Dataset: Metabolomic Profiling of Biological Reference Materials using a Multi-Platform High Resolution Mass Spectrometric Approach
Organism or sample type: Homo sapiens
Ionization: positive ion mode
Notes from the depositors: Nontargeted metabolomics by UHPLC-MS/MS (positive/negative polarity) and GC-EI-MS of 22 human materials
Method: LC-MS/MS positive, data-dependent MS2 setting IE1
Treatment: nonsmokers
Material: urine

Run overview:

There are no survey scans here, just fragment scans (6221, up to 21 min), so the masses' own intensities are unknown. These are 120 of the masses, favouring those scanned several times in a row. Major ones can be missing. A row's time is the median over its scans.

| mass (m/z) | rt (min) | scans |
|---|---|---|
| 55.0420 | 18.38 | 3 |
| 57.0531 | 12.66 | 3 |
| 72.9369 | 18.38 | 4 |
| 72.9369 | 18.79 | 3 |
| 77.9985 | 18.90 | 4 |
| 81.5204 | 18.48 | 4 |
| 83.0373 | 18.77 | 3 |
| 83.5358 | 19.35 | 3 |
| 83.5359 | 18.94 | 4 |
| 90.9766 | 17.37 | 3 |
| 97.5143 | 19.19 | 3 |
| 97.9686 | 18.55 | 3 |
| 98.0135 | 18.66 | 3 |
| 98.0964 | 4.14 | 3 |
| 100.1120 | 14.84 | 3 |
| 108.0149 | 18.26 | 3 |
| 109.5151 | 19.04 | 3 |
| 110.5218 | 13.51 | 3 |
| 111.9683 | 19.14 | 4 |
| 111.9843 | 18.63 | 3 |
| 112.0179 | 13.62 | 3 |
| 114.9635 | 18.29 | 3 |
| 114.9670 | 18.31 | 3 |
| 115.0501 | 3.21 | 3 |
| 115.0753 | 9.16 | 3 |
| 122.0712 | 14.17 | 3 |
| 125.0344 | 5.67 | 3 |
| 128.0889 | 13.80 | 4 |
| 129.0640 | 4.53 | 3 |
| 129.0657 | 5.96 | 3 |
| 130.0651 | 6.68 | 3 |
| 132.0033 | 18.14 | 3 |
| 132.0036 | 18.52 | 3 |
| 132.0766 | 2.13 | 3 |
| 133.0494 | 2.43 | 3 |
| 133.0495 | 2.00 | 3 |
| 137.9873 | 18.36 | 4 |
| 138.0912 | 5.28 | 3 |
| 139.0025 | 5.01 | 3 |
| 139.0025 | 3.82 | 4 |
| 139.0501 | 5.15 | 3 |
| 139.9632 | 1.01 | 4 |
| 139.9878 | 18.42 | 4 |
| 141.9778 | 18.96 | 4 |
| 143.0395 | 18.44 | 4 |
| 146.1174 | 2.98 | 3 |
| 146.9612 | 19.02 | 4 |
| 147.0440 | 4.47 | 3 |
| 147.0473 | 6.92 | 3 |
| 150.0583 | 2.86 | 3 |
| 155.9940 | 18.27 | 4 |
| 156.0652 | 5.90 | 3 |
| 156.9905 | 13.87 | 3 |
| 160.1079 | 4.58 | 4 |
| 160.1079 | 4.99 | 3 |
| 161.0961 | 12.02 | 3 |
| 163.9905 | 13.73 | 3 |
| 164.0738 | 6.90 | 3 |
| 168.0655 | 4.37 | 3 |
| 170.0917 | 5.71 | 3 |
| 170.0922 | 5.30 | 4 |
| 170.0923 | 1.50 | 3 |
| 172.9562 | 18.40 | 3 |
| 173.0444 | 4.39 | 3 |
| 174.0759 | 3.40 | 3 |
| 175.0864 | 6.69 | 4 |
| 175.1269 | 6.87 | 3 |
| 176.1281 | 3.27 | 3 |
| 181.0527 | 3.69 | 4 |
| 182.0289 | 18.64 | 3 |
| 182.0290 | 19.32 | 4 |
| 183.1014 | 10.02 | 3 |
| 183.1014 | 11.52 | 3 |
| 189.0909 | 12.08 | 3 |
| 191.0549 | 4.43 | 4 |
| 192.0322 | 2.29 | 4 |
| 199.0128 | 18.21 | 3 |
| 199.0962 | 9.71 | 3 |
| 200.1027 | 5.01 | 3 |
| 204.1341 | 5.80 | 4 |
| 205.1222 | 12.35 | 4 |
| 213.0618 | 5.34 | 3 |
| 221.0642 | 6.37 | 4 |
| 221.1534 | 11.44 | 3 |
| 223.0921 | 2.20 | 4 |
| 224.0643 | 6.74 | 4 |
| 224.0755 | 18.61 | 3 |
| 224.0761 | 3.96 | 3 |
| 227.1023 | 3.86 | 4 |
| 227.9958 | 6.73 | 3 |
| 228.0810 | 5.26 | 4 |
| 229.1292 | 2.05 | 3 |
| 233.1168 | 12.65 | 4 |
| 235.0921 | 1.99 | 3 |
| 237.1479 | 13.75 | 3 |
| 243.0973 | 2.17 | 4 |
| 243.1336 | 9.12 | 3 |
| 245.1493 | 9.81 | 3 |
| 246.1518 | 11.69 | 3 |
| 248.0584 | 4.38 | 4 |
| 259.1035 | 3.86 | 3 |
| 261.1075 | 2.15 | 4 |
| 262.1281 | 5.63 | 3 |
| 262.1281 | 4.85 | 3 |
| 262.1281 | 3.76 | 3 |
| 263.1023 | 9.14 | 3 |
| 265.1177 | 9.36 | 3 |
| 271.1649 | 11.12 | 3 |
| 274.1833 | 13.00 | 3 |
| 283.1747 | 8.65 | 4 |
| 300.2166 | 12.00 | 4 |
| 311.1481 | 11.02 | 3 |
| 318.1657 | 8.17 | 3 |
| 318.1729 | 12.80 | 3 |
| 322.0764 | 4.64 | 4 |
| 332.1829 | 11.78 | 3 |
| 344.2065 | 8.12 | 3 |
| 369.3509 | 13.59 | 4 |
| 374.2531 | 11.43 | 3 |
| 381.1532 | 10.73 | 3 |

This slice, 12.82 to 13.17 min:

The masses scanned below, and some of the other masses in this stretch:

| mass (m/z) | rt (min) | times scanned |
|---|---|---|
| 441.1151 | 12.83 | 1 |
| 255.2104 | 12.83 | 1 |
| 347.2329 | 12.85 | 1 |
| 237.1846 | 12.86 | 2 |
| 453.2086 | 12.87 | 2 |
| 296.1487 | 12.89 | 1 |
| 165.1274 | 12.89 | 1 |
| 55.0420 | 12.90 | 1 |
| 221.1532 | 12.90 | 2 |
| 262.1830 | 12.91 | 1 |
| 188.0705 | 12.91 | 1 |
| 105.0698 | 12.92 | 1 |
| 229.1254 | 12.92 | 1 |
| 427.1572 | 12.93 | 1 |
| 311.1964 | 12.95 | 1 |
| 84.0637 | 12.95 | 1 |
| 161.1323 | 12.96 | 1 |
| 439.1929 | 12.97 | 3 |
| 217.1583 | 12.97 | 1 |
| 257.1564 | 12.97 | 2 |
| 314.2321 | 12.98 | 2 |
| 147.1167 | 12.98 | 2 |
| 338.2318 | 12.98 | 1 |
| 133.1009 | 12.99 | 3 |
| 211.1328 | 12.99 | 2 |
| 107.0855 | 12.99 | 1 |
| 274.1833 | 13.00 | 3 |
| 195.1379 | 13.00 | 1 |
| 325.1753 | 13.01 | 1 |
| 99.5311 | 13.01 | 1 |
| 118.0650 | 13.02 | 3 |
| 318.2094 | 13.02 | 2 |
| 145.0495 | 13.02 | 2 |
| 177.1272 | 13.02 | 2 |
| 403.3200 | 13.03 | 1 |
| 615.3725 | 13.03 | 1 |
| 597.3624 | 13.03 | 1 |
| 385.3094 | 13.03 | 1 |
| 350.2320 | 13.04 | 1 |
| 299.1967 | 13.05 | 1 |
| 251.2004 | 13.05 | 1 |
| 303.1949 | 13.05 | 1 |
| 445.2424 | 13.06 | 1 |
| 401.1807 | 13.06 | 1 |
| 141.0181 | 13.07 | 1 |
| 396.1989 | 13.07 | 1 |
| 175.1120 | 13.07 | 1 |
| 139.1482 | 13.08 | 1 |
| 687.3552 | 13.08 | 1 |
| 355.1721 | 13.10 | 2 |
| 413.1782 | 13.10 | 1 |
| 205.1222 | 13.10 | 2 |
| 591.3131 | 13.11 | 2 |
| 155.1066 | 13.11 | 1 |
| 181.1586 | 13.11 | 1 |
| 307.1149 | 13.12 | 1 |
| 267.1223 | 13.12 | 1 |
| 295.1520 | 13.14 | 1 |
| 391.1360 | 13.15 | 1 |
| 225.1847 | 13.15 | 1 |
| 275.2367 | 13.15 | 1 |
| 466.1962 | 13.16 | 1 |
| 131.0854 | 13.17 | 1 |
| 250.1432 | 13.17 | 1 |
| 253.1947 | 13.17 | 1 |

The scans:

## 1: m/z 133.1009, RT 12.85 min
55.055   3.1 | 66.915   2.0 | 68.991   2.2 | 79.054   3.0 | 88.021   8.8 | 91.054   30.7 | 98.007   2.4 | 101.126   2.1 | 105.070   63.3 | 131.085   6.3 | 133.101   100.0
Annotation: Composition C10H13+; not identified further.
Annotated peaks:
  m/z 133.101 precursor
  m/z 105.070 C8H9+ loss of C2H4
  m/z 91.054 C7H7+ loss of C3H6
  m/z 79.054 C6H7+ loss of C4H6
  m/z 55.055 C4H7+ loss of C6H6

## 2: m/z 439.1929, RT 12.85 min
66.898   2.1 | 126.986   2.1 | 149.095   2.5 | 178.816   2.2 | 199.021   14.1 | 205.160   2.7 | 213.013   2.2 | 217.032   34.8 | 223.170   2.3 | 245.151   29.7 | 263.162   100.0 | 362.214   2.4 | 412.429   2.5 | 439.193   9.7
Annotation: C20H32NaO9+; most likely C20H32O9 as [M+Na]+. No structure assigned.
Annotated peaks:
  m/z 439.193 precursor
  m/z 263.162 C14H24NaO3+ loss of C6H8O6
  m/z 245.151 C14H22NaO2+ loss of C6H10O7
  m/z 217.032 C6H10NaO7+
  m/z 199.021 C6H8NaO6+

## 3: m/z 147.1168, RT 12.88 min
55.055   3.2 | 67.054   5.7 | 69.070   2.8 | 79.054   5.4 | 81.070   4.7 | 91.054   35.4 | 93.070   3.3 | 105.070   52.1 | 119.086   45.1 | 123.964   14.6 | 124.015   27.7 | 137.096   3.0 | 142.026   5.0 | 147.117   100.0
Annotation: Composition C11H15+; not identified further. May be an in-source fragment.
Annotated peaks:
  m/z 147.117 precursor
  m/z 119.086 C9H11+ loss of C2H4
  m/z 105.070 C8H9+ loss of C3H6
  m/z 93.070 C7H9+ loss of C4H6
  m/z 91.054 C7H7+ loss of C4H8
  m/z 81.070 C6H9+ loss of C5H6
  m/z 79.054 C6H7+ loss of C5H8
  m/z 69.070 C5H9+ loss of C6H6
  m/z 67.054 C5H7+ loss of C6H8
  m/z 55.055 C4H7+ loss of C7H8

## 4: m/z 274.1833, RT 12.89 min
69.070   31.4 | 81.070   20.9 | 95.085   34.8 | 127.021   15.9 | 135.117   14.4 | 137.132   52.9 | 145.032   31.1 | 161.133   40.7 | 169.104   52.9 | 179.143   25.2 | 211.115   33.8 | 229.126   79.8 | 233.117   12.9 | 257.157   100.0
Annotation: Composition C14H28NO2S+; not identified further.
Annotated peaks:
  m/z 257.157 C14H25O2S+ loss of NH3
  m/z 229.126 C12H21O2S+ loss of C2H7N
  m/z 211.115 C12H19OS+
  m/z 179.143 C12H19O+
  m/z 169.104 C10H17S+ loss of C4H11NO2
  m/z 161.133 C12H17+
  m/z 145.032 C6H9O2S+ loss of C8H19N
  m/z 137.132 C10H17+ loss of C4H11NO2S
  m/z 135.117 C10H15+
  m/z 127.021 C6H7OS+
  m/z 95.085 C7H11+ loss of C7H17NO2S
  m/z 81.070 C6H9+ loss of C8H19NO2S
  m/z 69.070 C5H9+

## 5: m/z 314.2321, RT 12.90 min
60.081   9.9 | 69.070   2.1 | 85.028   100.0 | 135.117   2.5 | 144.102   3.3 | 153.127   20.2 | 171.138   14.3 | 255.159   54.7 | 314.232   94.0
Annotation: Composition C17H32NO4+; not identified further.
Annotated peaks:
  m/z 314.232 precursor
  m/z 255.159 C14H23O4+ loss of C3H9N
  m/z 171.138 C10H19O2+ loss of C7H13NO2
  m/z 153.127 C10H17O+ loss of C7H15NO3
  m/z 85.028 C4H5O2+
  m/z 60.081 C3H10N+

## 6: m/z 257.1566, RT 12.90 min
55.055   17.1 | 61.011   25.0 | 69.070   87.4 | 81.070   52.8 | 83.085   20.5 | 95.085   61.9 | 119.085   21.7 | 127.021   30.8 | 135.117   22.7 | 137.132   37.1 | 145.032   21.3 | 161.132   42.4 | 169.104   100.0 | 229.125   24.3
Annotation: Ion formula probably C14H25O2S+.
Annotated peaks:
  m/z 229.125 C12H21O2S+ loss of C2H4
  m/z 169.104 C10H17S+ loss of C4H8O2
  m/z 161.132 C12H17+
  m/z 145.032 C6H9O2S+ loss of C8H16
  m/z 137.132 C10H17+ loss of C4H8O2S
  m/z 135.117 C10H15+ loss of C4H10O2S
  m/z 127.021 C6H7OS+ loss of C8H18O
  m/z 119.085 C9H11+
  m/z 95.085 C7H11+ loss of C7H14O2S
  m/z 83.085 C6H11+ loss of C8H14O2S
  m/z 81.070 C6H9+ loss of C8H16O2S
  m/z 69.070 C5H9+ loss of C9H16O2S
  m/z 61.011 C2H5S+ loss of C12H20O2
  m/z 55.055 C4H7+

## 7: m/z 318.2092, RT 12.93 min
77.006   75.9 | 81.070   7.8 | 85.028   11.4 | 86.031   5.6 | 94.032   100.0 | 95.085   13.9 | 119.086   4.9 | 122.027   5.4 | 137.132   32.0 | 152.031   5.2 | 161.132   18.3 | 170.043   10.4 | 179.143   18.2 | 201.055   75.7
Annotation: Ion formula probably C16H32NO3S+. A better scan would help confirm this.
Annotated peaks:
  m/z 179.143 C12H19O+
  m/z 161.132 C12H17+
  m/z 137.132 C10H17+ loss of C6H15NO3S
  m/z 122.027 C3H8NO2S+ loss of C13H24O
  m/z 119.086 C9H11+
  m/z 95.085 C7H11+
  m/z 94.032 C2H8NOS+
  m/z 85.028 C4H5O2+
  m/z 81.070 C6H9+
  m/z 77.006 C2H5OS+

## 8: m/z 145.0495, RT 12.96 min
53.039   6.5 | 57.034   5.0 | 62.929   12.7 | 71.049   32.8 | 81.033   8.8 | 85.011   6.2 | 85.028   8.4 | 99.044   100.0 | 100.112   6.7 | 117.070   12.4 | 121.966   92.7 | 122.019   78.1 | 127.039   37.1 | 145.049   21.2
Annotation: Composition C6H9O4+; not identified further.

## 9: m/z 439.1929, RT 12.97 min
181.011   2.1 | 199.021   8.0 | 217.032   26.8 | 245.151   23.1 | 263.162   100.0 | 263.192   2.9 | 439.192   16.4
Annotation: C20H32NaO9+; most likely C20H32O9 as [M+Na]+. No structure assigned.
Annotated peaks:
  m/z 439.192 precursor
  m/z 263.162 C14H24NaO3+ loss of C6H8O6
  m/z 245.151 C14H22NaO2+ loss of C6H10O7
  m/z 217.032 C6H10NaO7+
  m/z 199.021 C6H8NaO6+

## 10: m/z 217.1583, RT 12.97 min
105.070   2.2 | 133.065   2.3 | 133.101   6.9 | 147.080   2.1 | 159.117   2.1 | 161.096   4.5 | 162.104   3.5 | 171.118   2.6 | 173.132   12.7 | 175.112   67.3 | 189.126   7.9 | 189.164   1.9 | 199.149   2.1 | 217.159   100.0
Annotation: Composition C15H21O+; not identified further.
Annotated peaks:
  m/z 217.159 precursor
  m/z 189.126 C13H17O+ loss of C2H4
  m/z 175.112 C12H15O+ loss of C3H6
  m/z 173.132 C13H17+ loss of C2H4O
  m/z 161.096 C11H13O+ loss of C4H8
  m/z 133.101 C10H13+ loss of C5H8O

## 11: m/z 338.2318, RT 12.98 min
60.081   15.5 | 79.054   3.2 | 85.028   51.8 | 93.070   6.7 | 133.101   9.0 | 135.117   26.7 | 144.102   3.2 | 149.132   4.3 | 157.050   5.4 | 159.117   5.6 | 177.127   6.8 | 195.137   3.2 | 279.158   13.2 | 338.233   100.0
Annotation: [M+H]+ of CAR 12:3, C19H31NO4 (rule-based lipid annotation). The chain is known only by its carbons and double bonds.
Annotated peaks:
  m/z 338.233 precursor
  m/z 195.137 C12H19O2+ loss of C7H13NO2
  m/z 177.127 C12H17O+ loss of C7H15NO3
  m/z 159.117 C12H15+ loss of C7H17NO4
  m/z 157.050 C7H9O4+ loss of C12H23N
  m/z 149.132 C11H17+ loss of C8H15NO4
  m/z 144.102 C7H14NO2+ loss of C12H18O2
  m/z 135.117 C10H15+
  m/z 133.101 C10H13+
  m/z 93.070 C7H9+
  m/z 85.028 C4H5O2+
  m/z 79.054 C6H7+
  m/z 60.081 C3H10N+

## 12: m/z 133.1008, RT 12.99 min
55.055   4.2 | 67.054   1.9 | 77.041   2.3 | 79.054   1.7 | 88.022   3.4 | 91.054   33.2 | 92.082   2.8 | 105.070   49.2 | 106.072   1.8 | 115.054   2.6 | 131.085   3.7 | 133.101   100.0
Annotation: Composition C10H13+; not identified further.
Annotated peaks:
  m/z 133.101 precursor
  m/z 105.070 C8H9+ loss of C2H4
  m/z 91.054 C7H7+ loss of C3H6
  m/z 55.055 C4H7+ loss of C6H6

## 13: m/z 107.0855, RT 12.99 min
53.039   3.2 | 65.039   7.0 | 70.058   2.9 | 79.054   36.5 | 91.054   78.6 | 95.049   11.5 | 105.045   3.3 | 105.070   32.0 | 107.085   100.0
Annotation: Composition C8H11+; not identified further.
Annotated peaks:
  m/z 107.085 precursor
  m/z 91.054 C7H7+ loss of CH4
  m/z 79.054 C6H7+ loss of C2H4
  m/z 65.039 C5H5+ loss of C3H6
  m/z 53.039 C4H5+ loss of C4H6

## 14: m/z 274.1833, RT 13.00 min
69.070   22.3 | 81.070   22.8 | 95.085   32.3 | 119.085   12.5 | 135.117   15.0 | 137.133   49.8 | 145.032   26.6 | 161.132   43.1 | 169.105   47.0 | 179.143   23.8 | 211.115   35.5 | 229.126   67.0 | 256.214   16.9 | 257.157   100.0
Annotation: Composition C14H28NO2S+; not identified further.
Annotated peaks:
  m/z 257.157 C14H25O2S+ loss of NH3
  m/z 229.126 C12H21O2S+ loss of C2H7N
  m/z 211.115 C12H19OS+
  m/z 179.143 C12H19O+
  m/z 169.105 C10H17S+ loss of C4H11NO2
  m/z 161.132 C12H17+
  m/z 145.032 C6H9O2S+ loss of C8H19N
  m/z 137.133 C10H17+ loss of C4H11NO2S
  m/z 135.117 C10H15+
  m/z 119.085 C9H11+
  m/z 95.085 C7H11+ loss of C7H17NO2S
  m/z 81.070 C6H9+ loss of C8H19NO2S
  m/z 69.070 C5H9+

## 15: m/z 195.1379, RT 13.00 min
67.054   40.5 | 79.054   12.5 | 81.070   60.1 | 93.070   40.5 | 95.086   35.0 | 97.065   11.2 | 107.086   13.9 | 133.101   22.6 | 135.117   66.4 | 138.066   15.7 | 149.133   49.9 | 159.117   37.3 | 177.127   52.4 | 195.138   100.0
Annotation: Composition C12H19O2+; not identified further.
Annotated peaks:
  m/z 195.138 precursor
  m/z 177.127 C12H17O+ loss of H2O
  m/z 159.117 C12H15+ loss of 2 H2O
  m/z 149.133 C11H17+ loss of CH2O2
  m/z 135.117 C10H15+ loss of C2H4O2
  m/z 133.101 C10H13+ loss of C2H6O2
  m/z 107.086 C8H11+ loss of C4H8O2
  m/z 97.065 C6H9O+ loss of C6H10O
  m/z 95.086 C7H11+ loss of C5H8O2
  m/z 93.070 C7H9+ loss of C5H10O2
  m/z 81.070 C6H9+ loss of C6H10O2
  m/z 79.054 C6H7+ loss of C6H12O2
  m/z 67.054 C5H7+ loss of C7H12O2

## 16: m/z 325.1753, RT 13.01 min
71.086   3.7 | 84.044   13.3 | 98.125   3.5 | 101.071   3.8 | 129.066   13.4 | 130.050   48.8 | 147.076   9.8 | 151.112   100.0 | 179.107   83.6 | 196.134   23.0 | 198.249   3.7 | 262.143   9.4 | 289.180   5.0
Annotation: C16H25N2O5+; most likely C16H24N2O5 as [M+H]+. No structure assigned.
Annotated peaks:
  m/z 262.143 C15H20NO3+ loss of CH5NO2
  m/z 196.134 C11H18NO2+ loss of C5H7NO3
  m/z 179.107 C11H15O2+ loss of C5H10N2O3
  m/z 151.112 C10H15O+ loss of C6H10N2O4
  m/z 147.076 C5H11N2O3+ loss of C11H14O2
  m/z 130.050 C5H8NO3+ loss of C11H17NO2
  m/z 129.066 C5H9N2O2+ loss of C11H16O3
  m/z 84.044 C4H6NO+

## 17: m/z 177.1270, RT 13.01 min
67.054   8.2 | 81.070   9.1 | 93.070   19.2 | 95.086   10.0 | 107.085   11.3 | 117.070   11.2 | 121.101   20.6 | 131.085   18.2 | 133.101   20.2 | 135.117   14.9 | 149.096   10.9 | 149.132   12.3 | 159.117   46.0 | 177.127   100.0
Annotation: Composition C12H17O+; not identified further. May be an in-source fragment.
Annotated peaks:
  m/z 177.127 precursor
  m/z 159.117 C12H15+ loss of H2O
  m/z 149.132 C11H17+ loss of CO
  m/z 149.096 C10H13O+ loss of C2H4
  m/z 135.117 C10H15+ loss of C2H2O
  m/z 133.101 C10H13+ loss of C2H4O
  m/z 131.085 C10H11+ loss of C2H6O
  m/z 121.101 C9H13+ loss of C3H4O
  m/z 117.070 C9H9+ loss of C3H8O
  m/z 107.085 C8H11+ loss of C4H6O
  m/z 95.086 C7H11+ loss of C5H6O
  m/z 93.070 C7H9+ loss of C5H8O
  m/z 81.070 C6H9+ loss of C6H8O
  m/z 67.054 C5H7+ loss of C7H10O

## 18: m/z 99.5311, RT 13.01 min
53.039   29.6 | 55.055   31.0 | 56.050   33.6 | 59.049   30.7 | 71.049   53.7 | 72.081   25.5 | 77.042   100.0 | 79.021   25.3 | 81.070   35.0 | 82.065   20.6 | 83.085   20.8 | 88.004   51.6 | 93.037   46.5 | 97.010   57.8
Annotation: No confident formula. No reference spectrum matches.

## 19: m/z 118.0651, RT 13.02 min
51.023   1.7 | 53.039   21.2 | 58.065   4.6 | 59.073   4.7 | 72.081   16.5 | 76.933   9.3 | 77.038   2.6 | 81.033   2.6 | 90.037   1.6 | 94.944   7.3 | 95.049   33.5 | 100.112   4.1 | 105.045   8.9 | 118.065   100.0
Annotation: Composition C8H8N+; not identified further.

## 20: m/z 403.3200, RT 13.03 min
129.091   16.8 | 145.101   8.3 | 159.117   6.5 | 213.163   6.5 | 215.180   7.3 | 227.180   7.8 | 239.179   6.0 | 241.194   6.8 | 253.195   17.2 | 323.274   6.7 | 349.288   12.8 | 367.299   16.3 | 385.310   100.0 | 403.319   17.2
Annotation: Composition C26H43O3+; not identified further.
Annotated peaks:
  m/z 403.319 precursor
  m/z 385.310 C26H41O2+ loss of H2O
  m/z 367.299 C26H39O+ loss of 2 H2O
  m/z 349.288 C26H37+ loss of 3 H2O
  m/z 323.274 C24H35+
  m/z 215.180 C16H23+ loss of C10H20O3
  m/z 213.163 C16H21+ loss of C10H22O3
  m/z 159.117 C12H15+
  m/z 145.101 C11H13+
  m/z 129.091 C7H13O2+

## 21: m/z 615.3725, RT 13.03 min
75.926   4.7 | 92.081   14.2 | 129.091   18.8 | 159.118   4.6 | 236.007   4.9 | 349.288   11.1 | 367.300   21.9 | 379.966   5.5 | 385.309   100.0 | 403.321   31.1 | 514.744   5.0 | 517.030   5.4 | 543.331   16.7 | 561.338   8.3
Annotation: Ion formula probably C32H55O11+. Another ion of the same compound would help confirm this.
Annotated peaks:
  m/z 543.331 C32H47O7+
  m/z 403.321 C26H43O3+
  m/z 385.309 C26H41O2+
  m/z 129.091 C7H13O2+

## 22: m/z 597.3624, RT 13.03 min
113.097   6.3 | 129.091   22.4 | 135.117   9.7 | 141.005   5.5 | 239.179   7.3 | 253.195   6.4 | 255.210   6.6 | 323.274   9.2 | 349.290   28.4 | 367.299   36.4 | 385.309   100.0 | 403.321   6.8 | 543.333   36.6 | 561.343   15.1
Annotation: Composition C32H53O10+; not identified further.
Annotated peaks:
  m/z 561.343 C32H49O8+ loss of 2 H2O
  m/z 543.333 C32H47O7+ loss of 3 H2O
  m/z 403.321 C26H43O3+ loss of C6H10O7
  m/z 385.309 C26H41O2+
  m/z 367.299 C26H39O+
  m/z 323.274 C24H35+
  m/z 255.210 C19H27+
  m/z 253.195 C19H25+
  m/z 239.179 C18H23+
  m/z 135.117 C10H15+
  m/z 129.091 C7H13O2+
  m/z 113.097 C7H13O+

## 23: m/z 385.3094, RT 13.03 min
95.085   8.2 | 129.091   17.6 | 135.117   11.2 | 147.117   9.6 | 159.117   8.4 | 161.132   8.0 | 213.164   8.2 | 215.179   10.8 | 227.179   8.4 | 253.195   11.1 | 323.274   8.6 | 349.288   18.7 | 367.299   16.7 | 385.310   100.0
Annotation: Composition C26H41O2+; not identified further. Class: Steroids and steroid derivatives. May be an in-source fragment.
Annotated peaks:
  m/z 385.310 precursor
  m/z 367.299 C26H39O+ loss of H2O
  m/z 349.288 C26H37+ loss of 2 H2O
  m/z 323.274 C24H35+ loss of C2H6O2
  m/z 253.195 C19H25+ loss of C7H16O2
  m/z 227.179 C17H23+ loss of C9H18O2
  m/z 215.179 C16H23+ loss of C10H18O2
  m/z 213.164 C16H21+ loss of C10H20O2
  m/z 161.132 C12H17+
  m/z 159.117 C12H15+
  m/z 147.117 C11H15+
  m/z 135.117 C10H15+
  m/z 129.091 C7H13O2+
  m/z 95.085 C7H11+

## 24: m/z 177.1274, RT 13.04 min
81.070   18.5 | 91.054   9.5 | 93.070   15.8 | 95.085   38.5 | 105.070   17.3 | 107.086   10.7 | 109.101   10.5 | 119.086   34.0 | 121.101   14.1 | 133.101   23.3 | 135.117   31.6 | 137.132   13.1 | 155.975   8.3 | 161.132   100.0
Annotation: Composition C12H17O+; not identified further. May be an in-source fragment.
Annotated peaks:
  m/z 135.117 C10H15+ loss of C2H2O
  m/z 133.101 C10H13+ loss of C2H4O
  m/z 121.101 C9H13+ loss of C3H4O
  m/z 119.086 C9H11+ loss of C3H6O
  m/z 109.101 C8H13+ loss of C4H4O
  m/z 107.086 C8H11+ loss of C4H6O
  m/z 105.070 C8H9+ loss of C4H8O
  m/z 95.085 C7H11+ loss of C5H6O
  m/z 93.070 C7H9+ loss of C5H8O
  m/z 91.054 C7H7+ loss of C5H10O
  m/z 81.070 C6H9+ loss of C6H8O

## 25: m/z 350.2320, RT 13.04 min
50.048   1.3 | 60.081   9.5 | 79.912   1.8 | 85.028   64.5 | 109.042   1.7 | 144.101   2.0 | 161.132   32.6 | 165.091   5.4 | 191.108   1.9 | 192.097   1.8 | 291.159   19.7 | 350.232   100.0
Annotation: Composition C20H32NO4+; not identified further.
Annotated peaks:
  m/z 350.232 precursor
  m/z 291.159 C17H23O4+ loss of C3H9N
  m/z 165.091 C10H13O2+ loss of C10H19NO2
  m/z 161.132 C12H17+ loss of C8H15NO4
  m/z 85.028 C4H5O2+
  m/z 60.081 C3H10N+

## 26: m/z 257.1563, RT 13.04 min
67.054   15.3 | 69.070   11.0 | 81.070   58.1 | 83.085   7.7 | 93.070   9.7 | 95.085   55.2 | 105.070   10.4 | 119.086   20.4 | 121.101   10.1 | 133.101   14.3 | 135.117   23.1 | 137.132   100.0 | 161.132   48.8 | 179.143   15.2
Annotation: Ion formula probably C14H25O2S+.
Annotated peaks:
  m/z 179.143 C12H19O+ loss of C2H6OS
  m/z 161.132 C12H17+
  m/z 137.132 C10H17+ loss of C4H8O2S
  m/z 135.117 C10H15+ loss of C4H10O2S
  m/z 133.101 C10H13+
  m/z 121.101 C9H13+ loss of C5H12O2S
  m/z 119.086 C9H11+
  m/z 105.070 C8H9+
  m/z 95.085 C7H11+ loss of C7H14O2S
  m/z 93.070 C7H9+ loss of C7H16O2S
  m/z 83.085 C6H11+ loss of C8H14O2S
  m/z 81.070 C6H9+ loss of C8H16O2S
  m/z 69.070 C5H9+ loss of C9H16O2S
  m/z 67.054 C5H7+ loss of C9H18O2S

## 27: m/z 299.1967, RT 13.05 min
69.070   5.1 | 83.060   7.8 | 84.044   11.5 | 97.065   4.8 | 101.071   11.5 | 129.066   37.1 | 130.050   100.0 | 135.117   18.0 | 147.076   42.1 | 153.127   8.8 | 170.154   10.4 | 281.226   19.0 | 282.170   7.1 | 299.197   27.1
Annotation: Composition C15H27N2O4+; not identified further. Class: Carboxylic acids and derivatives.
Annotated peaks:
  m/z 299.197 precursor
  m/z 282.170 C15H24NO4+ loss of NH3
  m/z 170.154 C10H20NO+ loss of C5H7NO3
  m/z 153.127 C10H17O+ loss of C5H10N2O3
  m/z 147.076 C5H11N2O3+ loss of C10H16O
  m/z 135.117 C10H15+ loss of C5H12N2O4
  m/z 130.050 C5H8NO3+ loss of C10H19NO
  m/z 129.066 C5H9N2O2+ loss of C10H18O2
  m/z 101.071 C4H9N2O+ loss of C11H18O3
  m/z 97.065 C6H9O+
  m/z 84.044 C4H6NO+
  m/z 83.060 C4H7N2+
  m/z 69.070 C5H9+

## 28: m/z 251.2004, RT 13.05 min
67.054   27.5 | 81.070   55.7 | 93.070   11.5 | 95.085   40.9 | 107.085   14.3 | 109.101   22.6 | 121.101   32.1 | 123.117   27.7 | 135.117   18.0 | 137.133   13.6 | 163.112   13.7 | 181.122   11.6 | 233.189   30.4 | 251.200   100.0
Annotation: Composition C16H27O2+; not identified further.
Annotated peaks:
  m/z 251.200 precursor
  m/z 233.189 C16H25O+ loss of H2O
  m/z 181.122 C11H17O2+ loss of C5H10
  m/z 163.112 C11H15O+ loss of C5H12O
  m/z 137.133 C10H17+ loss of C6H10O2
  m/z 135.117 C10H15+ loss of C6H12O2
  m/z 123.117 C9H15+ loss of C7H12O2
  m/z 121.101 C9H13+ loss of C7H14O2
  m/z 109.101 C8H13+ loss of C8H14O2
  m/z 107.085 C8H11+ loss of C8H16O2
  m/z 95.085 C7H11+ loss of C9H16O2
  m/z 93.070 C7H9+ loss of C9H18O2
  m/z 81.070 C6H9+ loss of C10H18O2
  m/z 67.054 C5H7+ loss of C11H20O2

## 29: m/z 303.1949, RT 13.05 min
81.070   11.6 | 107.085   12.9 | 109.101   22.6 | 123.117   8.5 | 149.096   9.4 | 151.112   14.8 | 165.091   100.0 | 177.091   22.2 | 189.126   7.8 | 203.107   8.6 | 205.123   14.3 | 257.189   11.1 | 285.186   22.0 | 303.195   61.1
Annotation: Composition C19H27O3+; not identified further.
Annotated peaks:
  m/z 303.195 precursor
  m/z 285.186 C19H25O2+ loss of H2O
  m/z 205.123 C13H17O2+ loss of C6H10O
  m/z 203.107 C13H15O2+ loss of C6H12O
  m/z 177.091 C11H13O2+ loss of C8H14O
  m/z 165.091 C10H13O2+ loss of C9H14O
  m/z 151.112 C10H15O+ loss of C9H12O2
  m/z 149.096 C10H13O+ loss of C9H14O2
  m/z 123.117 C9H15+ loss of C10H12O3
  m/z 109.101 C8H13+ loss of C11H14O3
  m/z 107.085 C8H11+ loss of C11H16O3
  m/z 81.070 C6H9+

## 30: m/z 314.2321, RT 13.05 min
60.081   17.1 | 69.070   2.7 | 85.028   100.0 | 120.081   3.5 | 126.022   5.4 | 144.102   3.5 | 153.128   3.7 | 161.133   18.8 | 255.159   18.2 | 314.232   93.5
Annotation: CAR 10:1, C17H31NO4, [M+H]+; acylcarnitine by its class-specific fragments. The chain is known only by its carbons and double bonds.
Annotated peaks:
  m/z 314.232 precursor
  m/z 255.159 C14H23O4+ loss of C3H9N
  m/z 161.133 C12H17+
  m/z 85.028 C4H5O2+
  m/z 60.081 C3H10N+

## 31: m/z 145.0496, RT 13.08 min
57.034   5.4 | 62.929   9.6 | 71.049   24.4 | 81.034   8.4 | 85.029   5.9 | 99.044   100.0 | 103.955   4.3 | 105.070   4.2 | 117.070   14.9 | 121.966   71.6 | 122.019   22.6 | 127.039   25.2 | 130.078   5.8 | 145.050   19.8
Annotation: Composition C6H9O4+; not identified further.
Annotated peaks:
  m/z 145.050 precursor
  m/z 127.039 C6H7O3+ loss of H2O
  m/z 99.044 C5H7O2+ loss of CH2O2
  m/z 85.029 C4H5O2+ loss of C2H4O2
  m/z 81.034 C5H5O+ loss of CH2O2 + H2O
  m/z 71.049 C4H7O+ loss of C2H2O3
  m/z 57.034 C3H5O+ loss of C3H4O3

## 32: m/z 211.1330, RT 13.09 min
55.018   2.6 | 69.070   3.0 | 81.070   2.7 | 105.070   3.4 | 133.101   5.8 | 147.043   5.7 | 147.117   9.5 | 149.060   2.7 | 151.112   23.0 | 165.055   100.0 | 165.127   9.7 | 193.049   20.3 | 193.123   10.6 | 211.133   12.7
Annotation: Composition C12H19O3+; not identified further. Much of the strong signal is not assigned to this ion.

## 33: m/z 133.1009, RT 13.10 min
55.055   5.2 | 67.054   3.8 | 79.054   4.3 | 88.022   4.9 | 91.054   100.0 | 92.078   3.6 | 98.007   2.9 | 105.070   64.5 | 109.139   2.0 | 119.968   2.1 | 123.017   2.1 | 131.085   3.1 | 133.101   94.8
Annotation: Composition C10H13+; not identified further.
Annotated peaks:
  m/z 133.101 precursor
  m/z 105.070 C8H9+ loss of C2H4
  m/z 91.054 C7H7+ loss of C3H6
  m/z 79.054 C6H7+ loss of C4H6
  m/z 55.055 C4H7+ loss of C6H6

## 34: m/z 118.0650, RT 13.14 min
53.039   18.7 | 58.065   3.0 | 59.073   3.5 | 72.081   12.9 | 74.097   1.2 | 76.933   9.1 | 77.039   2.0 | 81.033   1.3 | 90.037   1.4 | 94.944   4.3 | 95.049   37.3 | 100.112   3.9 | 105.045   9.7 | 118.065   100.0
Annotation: Composition C8H8N+; not identified further.

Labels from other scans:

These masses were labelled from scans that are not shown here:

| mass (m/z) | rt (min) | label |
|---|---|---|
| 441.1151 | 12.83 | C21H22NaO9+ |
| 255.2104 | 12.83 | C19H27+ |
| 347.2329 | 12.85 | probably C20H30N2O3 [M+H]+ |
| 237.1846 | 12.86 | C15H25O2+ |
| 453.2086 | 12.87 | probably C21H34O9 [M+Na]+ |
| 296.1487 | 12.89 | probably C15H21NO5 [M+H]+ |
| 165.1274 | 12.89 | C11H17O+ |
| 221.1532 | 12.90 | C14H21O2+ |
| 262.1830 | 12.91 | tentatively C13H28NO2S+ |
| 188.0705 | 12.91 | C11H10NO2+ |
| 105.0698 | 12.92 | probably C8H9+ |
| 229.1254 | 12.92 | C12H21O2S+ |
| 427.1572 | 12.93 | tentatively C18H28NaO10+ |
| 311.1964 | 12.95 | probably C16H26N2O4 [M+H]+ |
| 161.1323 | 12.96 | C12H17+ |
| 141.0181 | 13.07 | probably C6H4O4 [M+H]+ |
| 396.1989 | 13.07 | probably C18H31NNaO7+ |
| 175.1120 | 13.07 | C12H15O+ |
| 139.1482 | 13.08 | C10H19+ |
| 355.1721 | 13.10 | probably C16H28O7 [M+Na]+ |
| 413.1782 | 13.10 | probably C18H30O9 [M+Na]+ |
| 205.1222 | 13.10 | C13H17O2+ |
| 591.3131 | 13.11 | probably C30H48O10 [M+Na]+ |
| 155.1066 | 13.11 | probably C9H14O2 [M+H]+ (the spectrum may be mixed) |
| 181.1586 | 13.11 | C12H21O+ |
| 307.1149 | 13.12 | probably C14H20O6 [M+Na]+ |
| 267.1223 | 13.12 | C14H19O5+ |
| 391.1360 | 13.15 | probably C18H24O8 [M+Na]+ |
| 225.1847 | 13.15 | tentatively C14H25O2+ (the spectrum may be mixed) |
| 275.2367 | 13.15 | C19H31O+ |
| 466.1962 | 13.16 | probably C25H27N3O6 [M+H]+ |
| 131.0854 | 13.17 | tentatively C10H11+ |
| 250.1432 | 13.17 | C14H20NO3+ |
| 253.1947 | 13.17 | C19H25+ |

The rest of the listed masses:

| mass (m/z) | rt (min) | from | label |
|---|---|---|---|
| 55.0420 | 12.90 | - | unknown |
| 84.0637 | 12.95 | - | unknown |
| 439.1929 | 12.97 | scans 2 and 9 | probably C20H32O9 [M+Na]+ |
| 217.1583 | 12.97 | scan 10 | C15H21O+ |
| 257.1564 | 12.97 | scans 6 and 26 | tentatively C14H25O2S+ |
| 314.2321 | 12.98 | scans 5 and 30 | CAR 10:1, C17H31NO4 [M+H]+ |
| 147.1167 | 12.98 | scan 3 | C11H15+ |
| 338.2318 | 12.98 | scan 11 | CAR 12:3, C19H31NO4 [M+H]+ |
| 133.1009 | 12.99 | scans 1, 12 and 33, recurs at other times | C10H13+ (perhaps background, or a peak's tail) |
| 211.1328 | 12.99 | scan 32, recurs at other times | probably C12H19O3+ (the spectrum may be mixed) (perhaps background, or a peak's tail) |
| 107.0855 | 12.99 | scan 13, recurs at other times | C8H11+ (perhaps background, or a peak's tail) |
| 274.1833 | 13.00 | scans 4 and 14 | C14H28NO2S+ |
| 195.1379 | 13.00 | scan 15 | C12H19O2+ |
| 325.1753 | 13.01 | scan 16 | probably C16H24N2O5 [M+H]+ |
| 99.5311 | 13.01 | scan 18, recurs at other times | unknown (perhaps background, or a peak's tail) |
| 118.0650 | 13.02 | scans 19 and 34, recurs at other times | probably C8H8N+ (perhaps background, or a peak's tail) |
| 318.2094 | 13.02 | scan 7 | tentatively C16H32NO3S+ |
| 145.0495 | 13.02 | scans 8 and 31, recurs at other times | probably C6H9O4+ (perhaps background, or a peak's tail) |
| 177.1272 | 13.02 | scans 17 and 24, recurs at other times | C12H17O+ (perhaps background, or a peak's tail) |
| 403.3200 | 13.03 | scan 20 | C26H43O3+ |
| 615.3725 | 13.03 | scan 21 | tentatively C32H55O11+ |
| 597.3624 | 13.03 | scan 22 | C32H53O10+ |
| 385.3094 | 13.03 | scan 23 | C26H41O2+ |
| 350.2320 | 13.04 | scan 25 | C20H32NO4+ |
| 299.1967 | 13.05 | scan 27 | C15H27N2O4+ |
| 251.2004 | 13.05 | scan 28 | C16H27O2+ |
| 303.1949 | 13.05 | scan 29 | C19H27O3+ |
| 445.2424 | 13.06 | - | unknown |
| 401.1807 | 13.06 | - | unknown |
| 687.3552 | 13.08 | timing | probably [2M+Na]+ of the molecule that gives 355.1721 (C16H28O7) |
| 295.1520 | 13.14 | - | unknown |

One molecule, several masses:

- At 13.10 min, 2 masses probably come from one molecule, C16H28O7: 355.1721 [M+Na]+ and 687.3552 [2M+Na]+.